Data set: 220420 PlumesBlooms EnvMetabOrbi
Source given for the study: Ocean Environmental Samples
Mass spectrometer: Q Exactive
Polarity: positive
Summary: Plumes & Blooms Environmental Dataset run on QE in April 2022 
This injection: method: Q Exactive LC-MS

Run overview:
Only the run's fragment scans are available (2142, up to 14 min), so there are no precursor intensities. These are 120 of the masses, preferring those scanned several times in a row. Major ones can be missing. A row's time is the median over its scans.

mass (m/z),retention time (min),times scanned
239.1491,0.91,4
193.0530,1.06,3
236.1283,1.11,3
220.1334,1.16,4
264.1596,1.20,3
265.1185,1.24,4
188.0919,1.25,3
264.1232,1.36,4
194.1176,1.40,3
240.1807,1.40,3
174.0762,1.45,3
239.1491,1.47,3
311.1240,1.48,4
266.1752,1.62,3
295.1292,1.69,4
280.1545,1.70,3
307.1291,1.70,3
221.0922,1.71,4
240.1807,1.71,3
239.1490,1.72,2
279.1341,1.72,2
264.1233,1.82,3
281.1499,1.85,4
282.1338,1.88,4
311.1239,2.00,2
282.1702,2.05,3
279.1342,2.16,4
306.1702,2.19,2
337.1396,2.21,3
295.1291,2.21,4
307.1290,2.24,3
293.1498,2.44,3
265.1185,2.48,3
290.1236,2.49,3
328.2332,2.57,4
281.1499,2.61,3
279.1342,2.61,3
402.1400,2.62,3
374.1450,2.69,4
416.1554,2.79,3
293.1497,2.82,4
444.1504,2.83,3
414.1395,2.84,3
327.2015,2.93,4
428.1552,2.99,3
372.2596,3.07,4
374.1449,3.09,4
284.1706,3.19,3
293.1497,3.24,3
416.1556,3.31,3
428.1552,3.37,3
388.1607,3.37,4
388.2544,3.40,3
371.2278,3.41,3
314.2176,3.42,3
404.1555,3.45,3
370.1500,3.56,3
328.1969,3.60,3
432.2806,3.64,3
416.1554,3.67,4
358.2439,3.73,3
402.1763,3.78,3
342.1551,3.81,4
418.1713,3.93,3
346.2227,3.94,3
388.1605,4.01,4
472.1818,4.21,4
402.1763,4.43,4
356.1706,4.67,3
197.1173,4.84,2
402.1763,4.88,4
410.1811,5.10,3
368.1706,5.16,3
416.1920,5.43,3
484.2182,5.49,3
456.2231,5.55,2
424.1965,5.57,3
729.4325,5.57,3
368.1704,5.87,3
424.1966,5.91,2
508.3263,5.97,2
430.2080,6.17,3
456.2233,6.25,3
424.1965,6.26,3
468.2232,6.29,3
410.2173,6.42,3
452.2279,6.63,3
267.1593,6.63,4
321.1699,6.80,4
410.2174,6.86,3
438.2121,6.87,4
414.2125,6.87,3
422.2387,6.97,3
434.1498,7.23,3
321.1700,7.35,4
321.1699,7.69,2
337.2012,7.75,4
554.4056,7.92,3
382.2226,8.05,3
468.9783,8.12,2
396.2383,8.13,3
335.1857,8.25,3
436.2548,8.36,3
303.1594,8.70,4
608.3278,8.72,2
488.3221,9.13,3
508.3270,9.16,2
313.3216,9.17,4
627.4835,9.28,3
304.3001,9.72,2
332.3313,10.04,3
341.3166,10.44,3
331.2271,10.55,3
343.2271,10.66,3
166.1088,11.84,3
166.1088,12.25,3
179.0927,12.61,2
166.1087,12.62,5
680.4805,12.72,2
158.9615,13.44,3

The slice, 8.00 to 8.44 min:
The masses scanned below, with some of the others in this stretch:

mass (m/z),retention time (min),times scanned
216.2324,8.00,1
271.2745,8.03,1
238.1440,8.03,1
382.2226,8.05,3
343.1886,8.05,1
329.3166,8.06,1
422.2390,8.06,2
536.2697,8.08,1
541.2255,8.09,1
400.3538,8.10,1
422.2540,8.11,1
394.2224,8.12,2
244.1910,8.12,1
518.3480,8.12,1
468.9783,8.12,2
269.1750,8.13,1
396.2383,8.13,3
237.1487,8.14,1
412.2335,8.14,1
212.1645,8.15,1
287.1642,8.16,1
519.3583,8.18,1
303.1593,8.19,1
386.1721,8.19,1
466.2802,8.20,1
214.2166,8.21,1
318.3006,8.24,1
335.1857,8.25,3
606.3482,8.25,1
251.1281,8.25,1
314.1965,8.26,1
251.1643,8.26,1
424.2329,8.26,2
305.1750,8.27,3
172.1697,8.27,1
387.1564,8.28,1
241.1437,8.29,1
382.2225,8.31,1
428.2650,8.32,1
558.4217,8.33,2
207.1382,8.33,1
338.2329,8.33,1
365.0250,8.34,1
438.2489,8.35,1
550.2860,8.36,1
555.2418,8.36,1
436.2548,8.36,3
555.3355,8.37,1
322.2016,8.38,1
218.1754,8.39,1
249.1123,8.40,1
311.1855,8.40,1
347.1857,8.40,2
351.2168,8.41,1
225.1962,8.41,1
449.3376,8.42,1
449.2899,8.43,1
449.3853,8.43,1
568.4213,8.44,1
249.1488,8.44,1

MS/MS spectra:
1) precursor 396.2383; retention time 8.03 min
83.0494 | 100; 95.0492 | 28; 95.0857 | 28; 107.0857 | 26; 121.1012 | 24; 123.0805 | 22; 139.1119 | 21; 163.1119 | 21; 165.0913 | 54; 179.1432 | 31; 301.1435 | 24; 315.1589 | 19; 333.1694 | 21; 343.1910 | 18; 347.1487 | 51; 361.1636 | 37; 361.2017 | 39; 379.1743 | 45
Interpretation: Ion C21H34NO6+, likely [M+NH4]+ of C21H30O6; structure open.
Fragment ions: 361.2017: C21H29O5+ (loss of H2O + NH3); 343.1910: C21H27O4+ (loss of 2 H2O + NH3); 333.1694: C19H25O5+; 315.1589: C19H23O4+; 301.1435: C18H21O4+; 179.1432: C12H19O+; 165.0913: C10H13O2+; 163.1119: C11H15O+; 139.1119: C9H15O+; 123.0805: C8H11O+; 121.1012: C9H13+; 107.0857: C8H11+; 95.0857: C7H11+; 95.0492: C6H7O+; 83.0494: C5H7O+

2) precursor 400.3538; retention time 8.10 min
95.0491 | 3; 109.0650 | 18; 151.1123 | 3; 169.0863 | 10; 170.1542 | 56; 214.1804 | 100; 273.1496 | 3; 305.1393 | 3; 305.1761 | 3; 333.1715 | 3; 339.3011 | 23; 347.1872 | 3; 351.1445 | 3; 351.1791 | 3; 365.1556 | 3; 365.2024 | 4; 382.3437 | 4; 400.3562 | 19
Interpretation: Ion C22H46N3O3+, likely [M+H]+ of C22H45N3O3; structure open.
Candidates for C22H45N3O3 [M+H]+, with the chance of each: CCCCCCCC(=O)NCCN(CCO)CCNC(=O)CCCCCCC 25%; other 75%
Fragment ions: 400.3562: C22H46N3O3+ precursor; 382.3437: C22H44N3O2+ (loss of H2O); 339.3011: C20H39N2O2+ (loss of C2H7NO); 214.1804: C12H24NO2+ (loss of C10H22N2O); 170.1542: C10H20NO+; 169.0863: C9H13O3+; 109.0650: C7H9O+

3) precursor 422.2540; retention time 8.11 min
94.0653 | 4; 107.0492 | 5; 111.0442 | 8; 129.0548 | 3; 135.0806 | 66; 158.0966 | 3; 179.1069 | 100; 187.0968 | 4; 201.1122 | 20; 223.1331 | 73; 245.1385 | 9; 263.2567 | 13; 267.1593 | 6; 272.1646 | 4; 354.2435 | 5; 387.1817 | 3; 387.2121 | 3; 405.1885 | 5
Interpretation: Tentatively CC(C)(c1ccc(OCCOCCO)cc1)c1ccc(OCCOCCO)cc1 or a related isomer (C23H32O6, [M+NH4]+).
Candidates for C23H32O6 [M+NH4]+, with the chance of each: CC(C)(c1ccc(OCCOCCO)cc1)c1ccc(OCCOCCO)cc1 27%; other 73%
Fragment ions: 267.1593: C15H23O4+ (loss of C8H13NO2); 245.1385: C12H21O5+ (loss of C11H15NO); 223.1331: C13H19O3+ (loss of C10H17NO3); 201.1122: C10H17O4+; 179.1069: C11H15O2+; 135.0806: C9H11O+; 111.0442: C6H7O2+; 107.0492: C7H7O+

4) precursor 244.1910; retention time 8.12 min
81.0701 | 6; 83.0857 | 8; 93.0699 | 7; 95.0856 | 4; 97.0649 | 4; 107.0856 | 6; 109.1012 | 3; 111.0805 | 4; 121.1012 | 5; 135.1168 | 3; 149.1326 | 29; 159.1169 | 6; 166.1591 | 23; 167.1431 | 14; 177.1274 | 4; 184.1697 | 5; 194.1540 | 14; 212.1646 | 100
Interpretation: Ion C13H26NO3+, likely [M+H]+ of C13H25NO3; structure open.
Fragment ions: 212.1646: C12H22NO2+ (loss of CH4O); 194.1540: C12H20NO+; 184.1697: C11H22NO+ (loss of C2H4O2); 177.1274: C12H17O+; 167.1431: C11H19O+ (loss of C2H7NO2); 166.1591: C11H20N+ (loss of C2H6O3); 159.1169: C12H15+; 149.1326: C11H17+; 121.1012: C9H13+; 107.0856: C8H11+; 93.0699: C7H9+; 83.0857: C6H11+ (loss of C7H15NO3); 81.0701: C6H9+ (loss of C7H17NO3)

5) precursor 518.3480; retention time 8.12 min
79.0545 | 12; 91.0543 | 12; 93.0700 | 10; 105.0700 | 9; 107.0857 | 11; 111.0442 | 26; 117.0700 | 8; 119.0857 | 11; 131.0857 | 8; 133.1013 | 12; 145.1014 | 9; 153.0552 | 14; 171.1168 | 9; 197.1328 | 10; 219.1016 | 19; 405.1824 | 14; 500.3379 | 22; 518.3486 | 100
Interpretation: Composition C30H48NO6+; not identified further.
Fragment ions: 518.3486: C30H48NO6+ precursor; 500.3379: C30H46NO5+ (loss of H2O); 219.1016: C13H15O3+; 197.1328: C15H17+; 171.1168: C13H15+; 153.0552: C8H9O3+; 145.1014: C11H13+; 133.1013: C10H13+; 131.0857: C10H11+; 119.0857: C9H11+; 117.0700: C9H9+; 111.0442: C6H7O2+; 107.0857: C8H11+; 105.0700: C8H9+; 93.0700: C7H9+; 91.0543: C7H7+; 79.0545: C6H7+

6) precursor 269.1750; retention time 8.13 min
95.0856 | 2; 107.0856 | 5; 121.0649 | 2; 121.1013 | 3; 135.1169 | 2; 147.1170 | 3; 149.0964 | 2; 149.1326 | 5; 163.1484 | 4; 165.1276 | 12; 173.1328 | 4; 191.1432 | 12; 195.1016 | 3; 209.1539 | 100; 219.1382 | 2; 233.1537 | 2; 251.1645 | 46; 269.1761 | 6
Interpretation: Ion C15H25O4+, likely [M+H]+ of C15H24O4; structure open.
Fragment ions: 269.1761: C15H25O4+ precursor; 251.1645: C15H23O3+ (loss of H2O); 209.1539: C13H21O2+ (loss of C2H4O2); 191.1432: C13H19O+ (loss of C2H6O3); 173.1328: C13H17+; 165.1276: C11H17O+ (loss of C4H8O3); 163.1484: C12H19+ (loss of C3H6O4); 149.1326: C11H17+ (loss of C4H8O4); 107.0856: C8H11+ (loss of C7H14O4)

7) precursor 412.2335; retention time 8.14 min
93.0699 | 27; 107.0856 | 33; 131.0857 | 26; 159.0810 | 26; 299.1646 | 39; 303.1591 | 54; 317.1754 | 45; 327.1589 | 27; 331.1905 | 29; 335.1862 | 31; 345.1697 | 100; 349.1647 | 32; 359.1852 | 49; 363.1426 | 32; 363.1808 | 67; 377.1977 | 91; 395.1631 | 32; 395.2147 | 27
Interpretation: Ion C21H34NO7+, likely [M+NH4]+ of C21H30O7; structure open.
Fragment ions: 363.1808: C20H27O6+; 359.1852: C21H27O5+ (loss of 2 H2O + NH3); 349.1647: C19H25O6+; 345.1697: C20H25O5+; 335.1862: C19H27O5+ (loss of C2H7NO2); 331.1905: C20H27O4+; 327.1589: C20H23O4+; 317.1754: C19H25O4+; 303.1591: C18H23O4+; 299.1646: C19H23O3+; 159.0810: C11H11O+; 131.0857: C10H11+; 107.0856: C8H11+; 93.0699: C7H9+

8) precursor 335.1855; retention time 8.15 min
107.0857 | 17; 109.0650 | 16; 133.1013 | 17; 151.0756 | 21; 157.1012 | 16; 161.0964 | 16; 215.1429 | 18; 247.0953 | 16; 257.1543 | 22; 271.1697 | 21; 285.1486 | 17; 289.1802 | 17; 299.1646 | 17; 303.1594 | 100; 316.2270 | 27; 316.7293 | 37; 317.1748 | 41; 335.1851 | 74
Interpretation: Composition C19H27O5+; not identified further.
Fragment ions: 335.1851: C19H27O5+ precursor; 317.1748: C19H25O4+ (loss of H2O); 303.1594: C18H23O4+ (loss of CH4O); 299.1646: C19H23O3+ (loss of 2 H2O); 289.1802: C18H25O3+ (loss of CH2O2); 285.1486: C18H21O3+; 271.1697: C18H23O2+ (loss of CH2O2 + H2O); 257.1543: C17H21O2+ (loss of C2H6O3); 215.1429: C15H19O+ (loss of C4H8O4); 161.0964: C11H13O+ (loss of C8H14O4); 157.1012: C12H13+ (loss of C7H14O5); 151.0756: C9H11O2+ (loss of C10H16O3); 133.1013: C10H13+; 109.0650: C7H9O+; 107.0857: C8H11+

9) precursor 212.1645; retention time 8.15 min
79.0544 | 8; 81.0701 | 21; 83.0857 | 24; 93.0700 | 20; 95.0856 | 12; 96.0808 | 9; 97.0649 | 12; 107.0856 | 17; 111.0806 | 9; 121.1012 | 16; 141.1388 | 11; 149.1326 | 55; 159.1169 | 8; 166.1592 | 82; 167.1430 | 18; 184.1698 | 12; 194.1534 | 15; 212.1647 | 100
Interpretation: Composition C12H22NO2+; not identified further.
Fragment ions: 212.1647: C12H22NO2+ precursor; 194.1534: C12H20NO+ (loss of H2O); 184.1698: C11H22NO+ (loss of CO); 167.1430: C11H19O+ (loss of CH3NO); 166.1592: C11H20N+ (loss of CH2O2); 159.1169: C12H15+ (loss of 2 H2O + NH3); 149.1326: C11H17+ (loss of CH5NO2); 121.1012: C9H13+ (loss of C3H9NO2); 111.0806: C7H11O+ (loss of C5H11NO); 107.0856: C8H11+ (loss of C4H11NO2); 97.0649: C6H9O+ (loss of C6H13NO); 96.0808: C6H10N+ (loss of C6H12O2); 95.0856: C7H11+ (loss of C5H11NO2); 93.0700: C7H9+ (loss of C5H13NO2); 83.0857: C6H11+ (loss of C6H11NO2); 81.0701: C6H9+ (loss of C6H13NO2); 79.0544: C6H7+ (loss of C6H15NO2)

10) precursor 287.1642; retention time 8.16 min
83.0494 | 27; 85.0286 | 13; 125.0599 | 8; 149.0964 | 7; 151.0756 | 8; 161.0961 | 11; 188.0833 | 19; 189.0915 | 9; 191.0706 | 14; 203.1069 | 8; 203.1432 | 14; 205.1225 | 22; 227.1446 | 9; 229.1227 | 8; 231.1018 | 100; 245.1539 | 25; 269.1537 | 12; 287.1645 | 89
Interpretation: Composition C18H23O3+; not identified further.
Fragment ions: 287.1645: C18H23O3+ precursor; 269.1537: C18H21O2+ (loss of H2O); 245.1539: C16H21O2+ (loss of C2H2O); 231.1018: C14H15O3+ (loss of C4H8); 229.1227: C15H17O2+ (loss of C3H6O); 205.1225: C13H17O2+ (loss of C5H6O); 203.1432: C14H19O+ (loss of C4H4O2); 203.1069: C13H15O2+ (loss of C5H8O); 191.0706: C11H11O3+ (loss of C7H12); 189.0915: C12H13O2+ (loss of C6H10O); 188.0833: C12H12O2+•; 161.0961: C11H13O+ (loss of C7H10O2); 151.0756: C9H11O2+ (loss of C9H12O); 149.0964: C10H13O+ (loss of C8H10O2); 125.0599: C7H9O2+ (loss of C11H14O); 85.0286: C4H5O2+; 83.0494: C5H7O+

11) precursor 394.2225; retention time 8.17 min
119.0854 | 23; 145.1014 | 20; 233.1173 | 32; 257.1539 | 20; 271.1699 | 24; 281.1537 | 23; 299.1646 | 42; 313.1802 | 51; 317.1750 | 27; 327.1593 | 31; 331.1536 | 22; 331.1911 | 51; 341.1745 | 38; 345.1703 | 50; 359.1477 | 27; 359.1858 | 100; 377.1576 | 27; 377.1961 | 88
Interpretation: Ion C21H32NO6+, likely [M+NH4]+ of C21H28O6; structure open.
Fragment ions: 377.1961: C21H29O6+ (loss of NH3); 359.1858: C21H27O5+ (loss of H2O + NH3); 345.1703: C20H25O5+; 341.1745: C21H25O4+ (loss of 2 H2O + NH3); 331.1911: C20H27O4+ (loss of CH5NO2); 331.1536: C19H23O5+; 327.1593: C20H23O4+; 317.1750: C19H25O4+ (loss of C2H7NO2); 313.1802: C20H25O3+; 299.1646: C19H23O3+; 281.1537: C19H21O2+; 271.1699: C18H23O2+ (loss of C3H9NO4); 257.1539: C17H21O2+ (loss of C4H11NO4); 233.1173: C14H17O3+ (loss of C7H15NO3); 145.1014: C11H13+; 119.0854: C9H11+

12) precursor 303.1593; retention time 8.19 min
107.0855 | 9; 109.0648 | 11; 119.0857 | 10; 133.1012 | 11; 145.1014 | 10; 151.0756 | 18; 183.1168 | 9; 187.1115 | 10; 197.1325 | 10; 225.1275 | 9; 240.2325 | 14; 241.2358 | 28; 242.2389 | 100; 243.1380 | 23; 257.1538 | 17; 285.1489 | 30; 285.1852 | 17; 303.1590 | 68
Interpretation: Composition C18H23O4+; not identified further.

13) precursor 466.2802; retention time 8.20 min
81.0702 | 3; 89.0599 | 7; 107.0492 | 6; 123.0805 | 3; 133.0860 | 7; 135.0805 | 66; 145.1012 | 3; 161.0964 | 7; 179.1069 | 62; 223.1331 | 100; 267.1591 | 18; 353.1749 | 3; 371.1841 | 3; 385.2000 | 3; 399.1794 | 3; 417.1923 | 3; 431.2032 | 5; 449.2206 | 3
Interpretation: Ion C25H40NO7+, likely [M+NH4]+ of C25H36O7; structure open. Likely class: Benzene and substituted derivatives.
Candidates for C25H36O7 [M+NH4]+, with the chance of each: CC(C)(c1ccc(OCCOCCO)cc1)c1ccc(OCCOCCOCCO)cc1 (in silico) 21%; other 79%
Fragment ions: 267.1591: C15H23O4+ (loss of C10H17NO3); 223.1331: C13H19O3+; 179.1069: C11H15O2+; 161.0964: C11H13O+; 135.0805: C9H11O+; 107.0492: C7H7O+

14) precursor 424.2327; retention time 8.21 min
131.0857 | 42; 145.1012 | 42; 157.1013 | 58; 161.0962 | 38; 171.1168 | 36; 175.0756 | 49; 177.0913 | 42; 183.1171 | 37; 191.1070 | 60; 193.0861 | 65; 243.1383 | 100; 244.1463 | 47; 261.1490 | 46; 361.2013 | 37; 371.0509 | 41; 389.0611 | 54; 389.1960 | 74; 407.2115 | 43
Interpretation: Ion C22H34NO7+, likely [M+NH4]+ of C22H30O7; structure open.
Fragment ions: 389.1960: C22H29O6+ (loss of H2O + NH3); 361.2013: C21H29O5+ (loss of CH5NO2); 261.1490: C16H21O3+ (loss of C6H13NO4); 244.1463: C16H20O2+•; 243.1383: C16H19O2+ (loss of C6H15NO5); 193.0861: C11H13O3+; 191.1070: C12H15O2+; 183.1171: C14H15+; 177.0913: C11H13O2+; 175.0756: C11H11O2+; 171.1168: C13H15+; 161.0962: C11H13O+; 157.1013: C12H13+; 145.1012: C11H13+; 131.0857: C10H11+

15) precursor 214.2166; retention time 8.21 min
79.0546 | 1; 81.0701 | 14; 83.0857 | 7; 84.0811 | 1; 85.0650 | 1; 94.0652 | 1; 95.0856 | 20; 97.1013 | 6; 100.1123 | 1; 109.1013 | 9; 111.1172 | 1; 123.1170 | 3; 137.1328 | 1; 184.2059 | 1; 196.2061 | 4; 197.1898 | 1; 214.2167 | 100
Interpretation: Ion C13H28NO+, likely [M+H]+ of C13H27NO; structure open.
Candidates for C13H27NO [M+H]+, with the chance of each: 2-aminotridec-4-en-1-ol, CCCCCCCCC=CCC(N)CO 23%; 13-aminotridecan-2-one, CC(=O)CCCCCCCCCCCN 13%; 11-(oxiran-2-yl)undecan-1-amine, NCCCCCCCCCCCC1CO1 8%; other 56%
Fragment ions: 214.2167: C13H28NO+ precursor; 196.2061: C13H26N+ (loss of H2O); 137.1328: C10H17+; 109.1013: C8H13+; 97.1013: C7H13+ (loss of C6H15NO); 95.0856: C7H11+; 83.0857: C6H11+ (loss of C7H17NO); 81.0701: C6H9+

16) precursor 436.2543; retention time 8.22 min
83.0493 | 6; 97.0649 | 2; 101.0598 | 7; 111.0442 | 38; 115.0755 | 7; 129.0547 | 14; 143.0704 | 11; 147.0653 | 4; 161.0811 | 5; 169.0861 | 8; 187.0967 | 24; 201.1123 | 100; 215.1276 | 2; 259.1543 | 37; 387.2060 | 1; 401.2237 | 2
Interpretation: [M+NH4]+ of C20H34O9; probably (AA-BD)2 linear, O=C(O)CCCCC(=O)OCCCCOC(=O)CCCCC(=O)OCCCCO or a near isomer.
Fragment ions: 259.1543: C13H23O5+ (loss of C7H15NO4); 201.1123: C10H17O4+; 187.0967: C9H15O4+; 169.0861: C9H13O3+; 161.0811: C7H13O4+; 143.0704: C7H11O3+; 129.0547: C6H9O3+; 115.0755: C6H11O2+; 111.0442: C6H7O2+; 101.0598: C5H9O2+; 83.0493: C5H7O+

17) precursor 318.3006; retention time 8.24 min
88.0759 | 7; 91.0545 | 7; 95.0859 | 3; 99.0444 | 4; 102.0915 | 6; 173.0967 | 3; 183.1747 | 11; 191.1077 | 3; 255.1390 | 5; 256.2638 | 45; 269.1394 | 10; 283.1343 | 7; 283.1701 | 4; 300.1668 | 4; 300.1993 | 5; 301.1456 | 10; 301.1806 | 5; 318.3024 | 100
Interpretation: Composition C18H40NO3+; not identified further.
Fragment ions: 318.3024: C18H40NO3+ precursor; 256.2638: C16H34NO+ (loss of C2H6O2); 102.0915: C5H12NO+; 99.0444: C5H7O2+; 95.0859: C7H11+; 91.0545: C7H7+; 88.0759: C4H10NO+

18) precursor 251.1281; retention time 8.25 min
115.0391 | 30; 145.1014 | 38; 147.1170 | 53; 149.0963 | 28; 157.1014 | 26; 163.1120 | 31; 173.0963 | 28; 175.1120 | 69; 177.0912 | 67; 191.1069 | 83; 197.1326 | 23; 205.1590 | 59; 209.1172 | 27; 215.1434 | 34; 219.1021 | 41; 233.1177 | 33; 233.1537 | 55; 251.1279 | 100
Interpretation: Composition C14H19O4+; not identified further.
Fragment ions: 251.1279: C14H19O4+ precursor; 233.1177: C14H17O3+ (loss of H2O); 219.1021: C13H15O3+ (loss of CH4O); 209.1172: C12H17O3+ (loss of C2H2O); 191.1069: C12H15O2+ (loss of C2H4O2); 177.0912: C11H13O2+ (loss of C3H6O2); 175.1120: C12H15O+ (loss of C2H4O3); 173.0963: C12H13O+ (loss of C2H6O3); 163.1120: C11H15O+ (loss of C3H4O3); 157.1014: C12H13+ (loss of C2H6O4); 149.0963: C10H13O+ (loss of C4H6O3); 147.1170: C11H15+ (loss of C3H4O4); 145.1014: C11H13+ (loss of C3H6O4); 115.0391: C5H7O3+ (loss of C9H12O)

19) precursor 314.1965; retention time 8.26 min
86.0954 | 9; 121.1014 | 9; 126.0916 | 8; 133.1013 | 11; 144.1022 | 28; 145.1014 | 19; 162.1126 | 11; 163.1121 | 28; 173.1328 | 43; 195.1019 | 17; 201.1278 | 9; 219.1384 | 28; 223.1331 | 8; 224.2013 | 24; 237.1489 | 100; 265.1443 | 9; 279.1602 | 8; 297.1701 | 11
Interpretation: Composition C16H28NO5+; not identified further.
Fragment ions: 297.1701: C16H25O5+ (loss of NH3); 279.1602: C16H23O4+ (loss of H2O + NH3); 265.1443: C15H21O4+; 237.1489: C14H21O3+ (loss of C2H7NO2); 224.2013: C14H26NO+ (loss of C2H2O4); 223.1331: C13H19O3+ (loss of C3H9NO2); 219.1384: C14H19O2+; 201.1278: C14H17O+; 195.1019: C11H15O3+ (loss of C5H13NO2); 173.1328: C13H17+; 163.1121: C11H15O+ (loss of C5H13NO4); 162.1126: C7H16NO3+ (loss of C9H12O2); 145.1014: C11H13+; 133.1013: C10H13+ (loss of C6H15NO5); 121.1014: C9H13+ (loss of C7H15NO5)

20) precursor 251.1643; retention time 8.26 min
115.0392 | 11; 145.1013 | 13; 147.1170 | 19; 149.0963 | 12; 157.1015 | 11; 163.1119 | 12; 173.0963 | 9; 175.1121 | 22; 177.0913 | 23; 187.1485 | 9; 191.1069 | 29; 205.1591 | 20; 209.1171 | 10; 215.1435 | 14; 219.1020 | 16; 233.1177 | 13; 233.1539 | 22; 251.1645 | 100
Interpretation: Ion C15H23O3+, likely [M+H]+ of C15H22O3; structure open.
Fragment ions: 251.1645: C15H23O3+ precursor; 233.1539: C15H21O2+ (loss of H2O); 215.1435: C15H19O+ (loss of 2 H2O); 209.1171: C12H17O3+ (loss of C3H6); 205.1591: C14H21O+ (loss of CH2O2); 191.1069: C12H15O2+ (loss of C3H8O); 187.1485: C14H19+ (loss of CH2O2 + H2O); 177.0913: C11H13O2+ (loss of C4H10O); 175.1121: C12H15O+ (loss of C3H8O2); 173.0963: C12H13O+; 163.1119: C11H15O+ (loss of C4H8O2); 157.1015: C12H13+; 149.0963: C10H13O+ (loss of C5H10O2); 147.1170: C11H15+ (loss of C4H8O3); 145.1013: C11H13+ (loss of C4H10O3); 115.0392: C5H7O3+ (loss of C10H16)

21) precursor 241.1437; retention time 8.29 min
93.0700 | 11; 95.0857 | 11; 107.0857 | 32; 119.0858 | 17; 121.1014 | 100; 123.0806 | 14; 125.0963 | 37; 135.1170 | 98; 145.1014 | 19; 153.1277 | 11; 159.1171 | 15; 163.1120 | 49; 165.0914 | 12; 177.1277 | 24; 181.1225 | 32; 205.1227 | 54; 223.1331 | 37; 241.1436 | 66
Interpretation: Ion C13H21O4+, likely [M+H]+ of C13H20O4; structure open.
Fragment ions: 241.1436: C13H21O4+ precursor; 223.1331: C13H19O3+ (loss of H2O); 205.1227: C13H17O2+ (loss of 2 H2O); 181.1225: C11H17O2+ (loss of C2H4O2); 177.1277: C12H17O+ (loss of CH2O2 + H2O); 165.0914: C10H13O2+ (loss of C3H8O2); 163.1120: C11H15O+ (loss of C2H6O3); 159.1171: C12H15+; 153.1277: C10H17O+ (loss of C3H4O3); 145.1014: C11H13+; 135.1170: C10H15+ (loss of C3H6O4); 125.0963: C8H13O+ (loss of C5H8O3); 123.0806: C8H11O+ (loss of C5H10O3); 121.1014: C9H13+ (loss of C4H8O4); 119.0858: C9H11+ (loss of C4H10O4); 107.0857: C8H11+ (loss of C5H10O4); 95.0857: C7H11+ (loss of C6H10O4); 93.0700: C7H9+ (loss of C6H12O4)

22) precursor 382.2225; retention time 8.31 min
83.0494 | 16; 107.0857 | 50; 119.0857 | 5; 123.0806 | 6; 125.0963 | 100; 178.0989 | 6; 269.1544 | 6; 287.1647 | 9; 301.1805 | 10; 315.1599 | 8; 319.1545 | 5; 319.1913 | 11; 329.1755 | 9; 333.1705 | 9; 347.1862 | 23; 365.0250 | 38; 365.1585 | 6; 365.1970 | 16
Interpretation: Ion C20H32NO6+, likely [M+NH4]+ of C20H28O6; structure open.
Fragment ions: 365.1970: C20H29O6+ (loss of NH3); 347.1862: C20H27O5+ (loss of H2O + NH3); 333.1705: C19H25O5+; 329.1755: C20H25O4+ (loss of 2 H2O + NH3); 319.1913: C19H27O4+ (loss of CH5NO2); 319.1545: C18H23O5+; 315.1599: C19H23O4+; 301.1805: C19H25O3+; 287.1647: C18H23O3+; 269.1544: C18H21O2+; 125.0963: C8H13O+; 123.0806: C8H11O+; 119.0857: C9H11+; 107.0857: C8H11+; 83.0494: C5H7O+

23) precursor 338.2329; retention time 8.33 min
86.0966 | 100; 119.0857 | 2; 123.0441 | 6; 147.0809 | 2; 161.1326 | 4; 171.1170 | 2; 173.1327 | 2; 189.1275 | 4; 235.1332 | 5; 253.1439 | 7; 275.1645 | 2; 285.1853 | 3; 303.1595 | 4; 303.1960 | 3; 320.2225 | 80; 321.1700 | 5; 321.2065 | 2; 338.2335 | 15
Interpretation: Ion C19H32NO4+, likely [M+H]+ of C19H31NO4; structure open.
Fragment ions: 338.2335: C19H32NO4+ precursor; 320.2225: C19H30NO3+ (loss of H2O); 253.1439: C14H21O4+ (loss of C5H11N); 235.1332: C14H19O3+ (loss of C5H13NO); 189.1275: C13H17O+ (loss of C6H15NO3); 161.1326: C12H17+ (loss of C7H15NO4); 123.0441: C7H7O2+; 86.0966: C5H12N+

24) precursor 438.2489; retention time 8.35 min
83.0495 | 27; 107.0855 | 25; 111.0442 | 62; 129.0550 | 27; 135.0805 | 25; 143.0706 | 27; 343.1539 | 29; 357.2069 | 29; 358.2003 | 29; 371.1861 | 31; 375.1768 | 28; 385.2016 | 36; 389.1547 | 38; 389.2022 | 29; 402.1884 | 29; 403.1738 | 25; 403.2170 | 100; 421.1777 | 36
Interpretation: Ion C23H36NO7+, likely [M+NH4]+ of C23H32O7; structure open.
Fragment ions: 385.2016: C23H29O5+ (loss of 2 H2O + NH3); 371.1861: C22H27O5+; 357.2069: C22H29O4+; 343.1539: C20H23O5+; 143.0706: C7H11O3+; 135.0805: C9H11O+; 129.0550: C6H9O3+; 111.0442: C6H7O2+; 107.0855: C8H11+; 83.0495: C5H7O+

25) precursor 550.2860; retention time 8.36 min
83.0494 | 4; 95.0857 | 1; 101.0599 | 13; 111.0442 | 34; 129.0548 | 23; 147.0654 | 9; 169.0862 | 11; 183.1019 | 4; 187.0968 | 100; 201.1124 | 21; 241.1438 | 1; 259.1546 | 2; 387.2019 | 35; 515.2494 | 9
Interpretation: Ion C25H44NO12+, likely [M+NH4]+ of C25H40O12; structure open.
Fragment ions: 515.2494: C25H39O11+ (loss of H2O + NH3); 387.2019: C19H31O8+ (loss of C6H13NO4); 201.1124: C10H17O4+; 187.0968: C9H15O4+; 183.1019: C10H15O3+; 169.0862: C9H13O3+; 147.0654: C6H11O4+; 129.0548: C6H9O3+; 111.0442: C6H7O2+; 101.0599: C5H9O2+; 83.0494: C5H7O+

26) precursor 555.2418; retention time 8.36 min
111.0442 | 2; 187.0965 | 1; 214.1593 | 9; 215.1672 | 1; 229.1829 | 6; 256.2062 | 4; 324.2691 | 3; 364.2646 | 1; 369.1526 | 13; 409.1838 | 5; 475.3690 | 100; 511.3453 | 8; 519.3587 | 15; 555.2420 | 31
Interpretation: Comes out with scan 25, and the two masses fit one molecule, C25H40O12, as [M+NH4]+ there and [M+Na]+ here. That would make the ion C25H40NaO12+.

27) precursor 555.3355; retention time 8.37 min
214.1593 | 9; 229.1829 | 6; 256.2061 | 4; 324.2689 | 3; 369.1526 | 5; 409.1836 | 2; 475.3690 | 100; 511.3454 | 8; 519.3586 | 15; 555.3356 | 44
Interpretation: Precursor loses HCl to 519.3586, HPO3 to 475.3690.

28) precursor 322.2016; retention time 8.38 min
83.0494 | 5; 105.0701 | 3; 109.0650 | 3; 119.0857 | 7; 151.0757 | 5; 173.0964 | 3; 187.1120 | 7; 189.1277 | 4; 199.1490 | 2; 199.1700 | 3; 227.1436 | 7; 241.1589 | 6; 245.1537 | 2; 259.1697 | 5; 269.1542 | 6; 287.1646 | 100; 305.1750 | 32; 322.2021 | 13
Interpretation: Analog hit: Psilostachyin B | C=C1C(=O)OC2C1CCC(C)=C1CCC(=O)OC12C | [M+NH4]+ | delta +42.0470 | +C3H6. So [M+NH4]+ of C18H24O4. Treat the relationship as a lead only.
Fragment ions: 322.2021: C18H28NO4+ precursor; 305.1750: C18H25O4+ (loss of NH3); 287.1646: C18H23O3+ (loss of H2O + NH3); 269.1542: C18H21O2+ (loss of 2 H2O + NH3); 259.1697: C17H23O2+ (loss of CH5NO2); 245.1537: C16H21O2+ (loss of C2H7NO2); 241.1589: C17H21O+; 227.1436: C16H19O+; 199.1490: C15H19+ (loss of C3H9NO4); 189.1277: C13H17O+ (loss of C5H11NO3); 187.1120: C13H15O+ (loss of C5H13NO3); 119.0857: C9H11+; 105.0701: C8H9+

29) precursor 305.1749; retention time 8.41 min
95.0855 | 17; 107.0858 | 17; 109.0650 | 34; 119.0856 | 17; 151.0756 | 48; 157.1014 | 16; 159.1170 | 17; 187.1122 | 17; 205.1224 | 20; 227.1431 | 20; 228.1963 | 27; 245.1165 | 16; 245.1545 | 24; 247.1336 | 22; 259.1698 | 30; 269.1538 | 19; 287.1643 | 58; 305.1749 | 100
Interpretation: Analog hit: parthenolide | C=C1C(=O)OC2C1CCC(C)=CCCC1(C)OC21 | [M+H]+ | delta +56.0262 | +C3H4O. Ion C18H25O4+, neutral C18H24O4. The formula is firmer than the structure.
Fragment ions: 305.1749: C18H25O4+ precursor; 287.1643: C18H23O3+ (loss of H2O); 269.1538: C18H21O2+ (loss of 2 H2O); 259.1698: C17H23O2+ (loss of CH2O2); 247.1336: C15H19O3+ (loss of C3H6O); 245.1545: C16H21O2+ (loss of C2H4O2); 227.1431: C16H19O+ (loss of C2H6O3); 187.1122: C13H15O+ (loss of C5H10O3); 159.1170: C12H15+ (loss of C6H10O4); 157.1014: C12H13+ (loss of C6H12O4); 151.0756: C9H11O2+ (loss of C9H14O2); 119.0856: C9H11+ (loss of C9H14O4); 109.0650: C7H9O+ (loss of C11H16O3); 107.0858: C8H11+ (loss of C10H14O4); 95.0855: C7H11+

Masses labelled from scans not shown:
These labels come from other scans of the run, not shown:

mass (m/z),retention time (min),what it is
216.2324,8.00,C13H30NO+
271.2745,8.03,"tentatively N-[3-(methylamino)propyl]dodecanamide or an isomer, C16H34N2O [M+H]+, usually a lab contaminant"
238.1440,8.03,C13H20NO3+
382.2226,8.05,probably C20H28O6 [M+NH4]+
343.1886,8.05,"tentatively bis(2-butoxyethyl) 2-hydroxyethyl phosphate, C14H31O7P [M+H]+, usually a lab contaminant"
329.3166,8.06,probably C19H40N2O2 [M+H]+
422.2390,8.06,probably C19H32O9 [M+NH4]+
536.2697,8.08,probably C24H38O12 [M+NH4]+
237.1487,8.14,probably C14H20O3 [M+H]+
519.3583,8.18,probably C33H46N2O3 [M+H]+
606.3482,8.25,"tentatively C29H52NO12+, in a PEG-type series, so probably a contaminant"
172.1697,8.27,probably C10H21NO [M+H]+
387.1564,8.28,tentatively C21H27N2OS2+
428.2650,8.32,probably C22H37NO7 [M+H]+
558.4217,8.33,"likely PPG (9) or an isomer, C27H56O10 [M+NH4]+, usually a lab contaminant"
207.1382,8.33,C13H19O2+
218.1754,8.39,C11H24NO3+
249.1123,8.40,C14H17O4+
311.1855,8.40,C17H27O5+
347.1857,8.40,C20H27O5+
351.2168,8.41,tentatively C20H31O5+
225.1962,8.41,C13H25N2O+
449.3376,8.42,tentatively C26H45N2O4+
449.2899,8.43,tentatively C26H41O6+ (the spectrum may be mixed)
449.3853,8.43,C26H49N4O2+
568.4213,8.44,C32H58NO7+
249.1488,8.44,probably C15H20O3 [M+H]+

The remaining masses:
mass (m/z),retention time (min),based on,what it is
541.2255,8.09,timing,probably [M+Na]+ of the molecule that gives 536.2697 (C24H38O12)
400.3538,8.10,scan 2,probably C22H45N3O3 [M+H]+
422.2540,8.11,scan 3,"tentatively CC(C)(c1ccc(OCCOCCO)cc1)c1ccc(OCCOCCO)cc1 or an isomer, C23H32O6 [M+NH4]+"
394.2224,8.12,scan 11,probably C21H28O6 [M+NH4]+
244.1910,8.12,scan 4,probably C13H25NO3 [M+H]+
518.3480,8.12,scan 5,C30H48NO6+
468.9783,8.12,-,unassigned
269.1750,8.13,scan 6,probably C15H24O4 [M+H]+
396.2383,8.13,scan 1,probably C21H30O6 [M+NH4]+
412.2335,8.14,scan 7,probably C21H30O7 [M+NH4]+
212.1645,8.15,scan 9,C12H22NO2+
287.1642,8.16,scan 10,C18H23O3+
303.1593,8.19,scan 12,probably C18H23O4+
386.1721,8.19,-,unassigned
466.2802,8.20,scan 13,probably C25H36O7 [M+NH4]+
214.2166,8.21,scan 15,probably C13H27NO [M+H]+
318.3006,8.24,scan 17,C18H40NO3+
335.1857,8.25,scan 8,C19H27O5+
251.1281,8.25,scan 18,C14H19O4+
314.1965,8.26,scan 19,C16H28NO5+
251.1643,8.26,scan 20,probably C15H22O3 [M+H]+
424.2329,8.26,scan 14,probably C22H30O7 [M+NH4]+
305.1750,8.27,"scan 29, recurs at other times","probably C18H24O4 [M+H]+ (perhaps background, or a peak's tail)"
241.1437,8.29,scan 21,probably C13H20O4 [M+H]+
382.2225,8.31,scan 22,probably C20H28O6 [M+NH4]+
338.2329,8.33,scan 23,probably C19H31NO4 [M+H]+
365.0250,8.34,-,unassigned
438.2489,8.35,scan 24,probably C23H32O7 [M+NH4]+
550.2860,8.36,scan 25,probably C25H40O12 [M+NH4]+
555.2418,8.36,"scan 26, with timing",probably [M+Na]+ of the molecule that gives 550.2860 (C25H40O12)
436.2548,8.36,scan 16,"likely (AA-BD)2 linear or an isomer, C20H34O9 [M+NH4]+, usually a lab contaminant"
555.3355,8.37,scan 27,unassigned
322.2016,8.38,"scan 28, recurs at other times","probably C18H24O4 [M+NH4]+ (perhaps background, or a peak's tail)"

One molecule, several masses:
- At 8.08 min, 2 masses probably come from one molecule, C24H38O12: 536.2697 [M+NH4]+ and 541.2255 [M+Na]+.
- At 8.36 min, 2 masses probably come from one molecule, C25H40O12: 550.2860 [M+NH4]+ and 555.2418 [M+Na]+.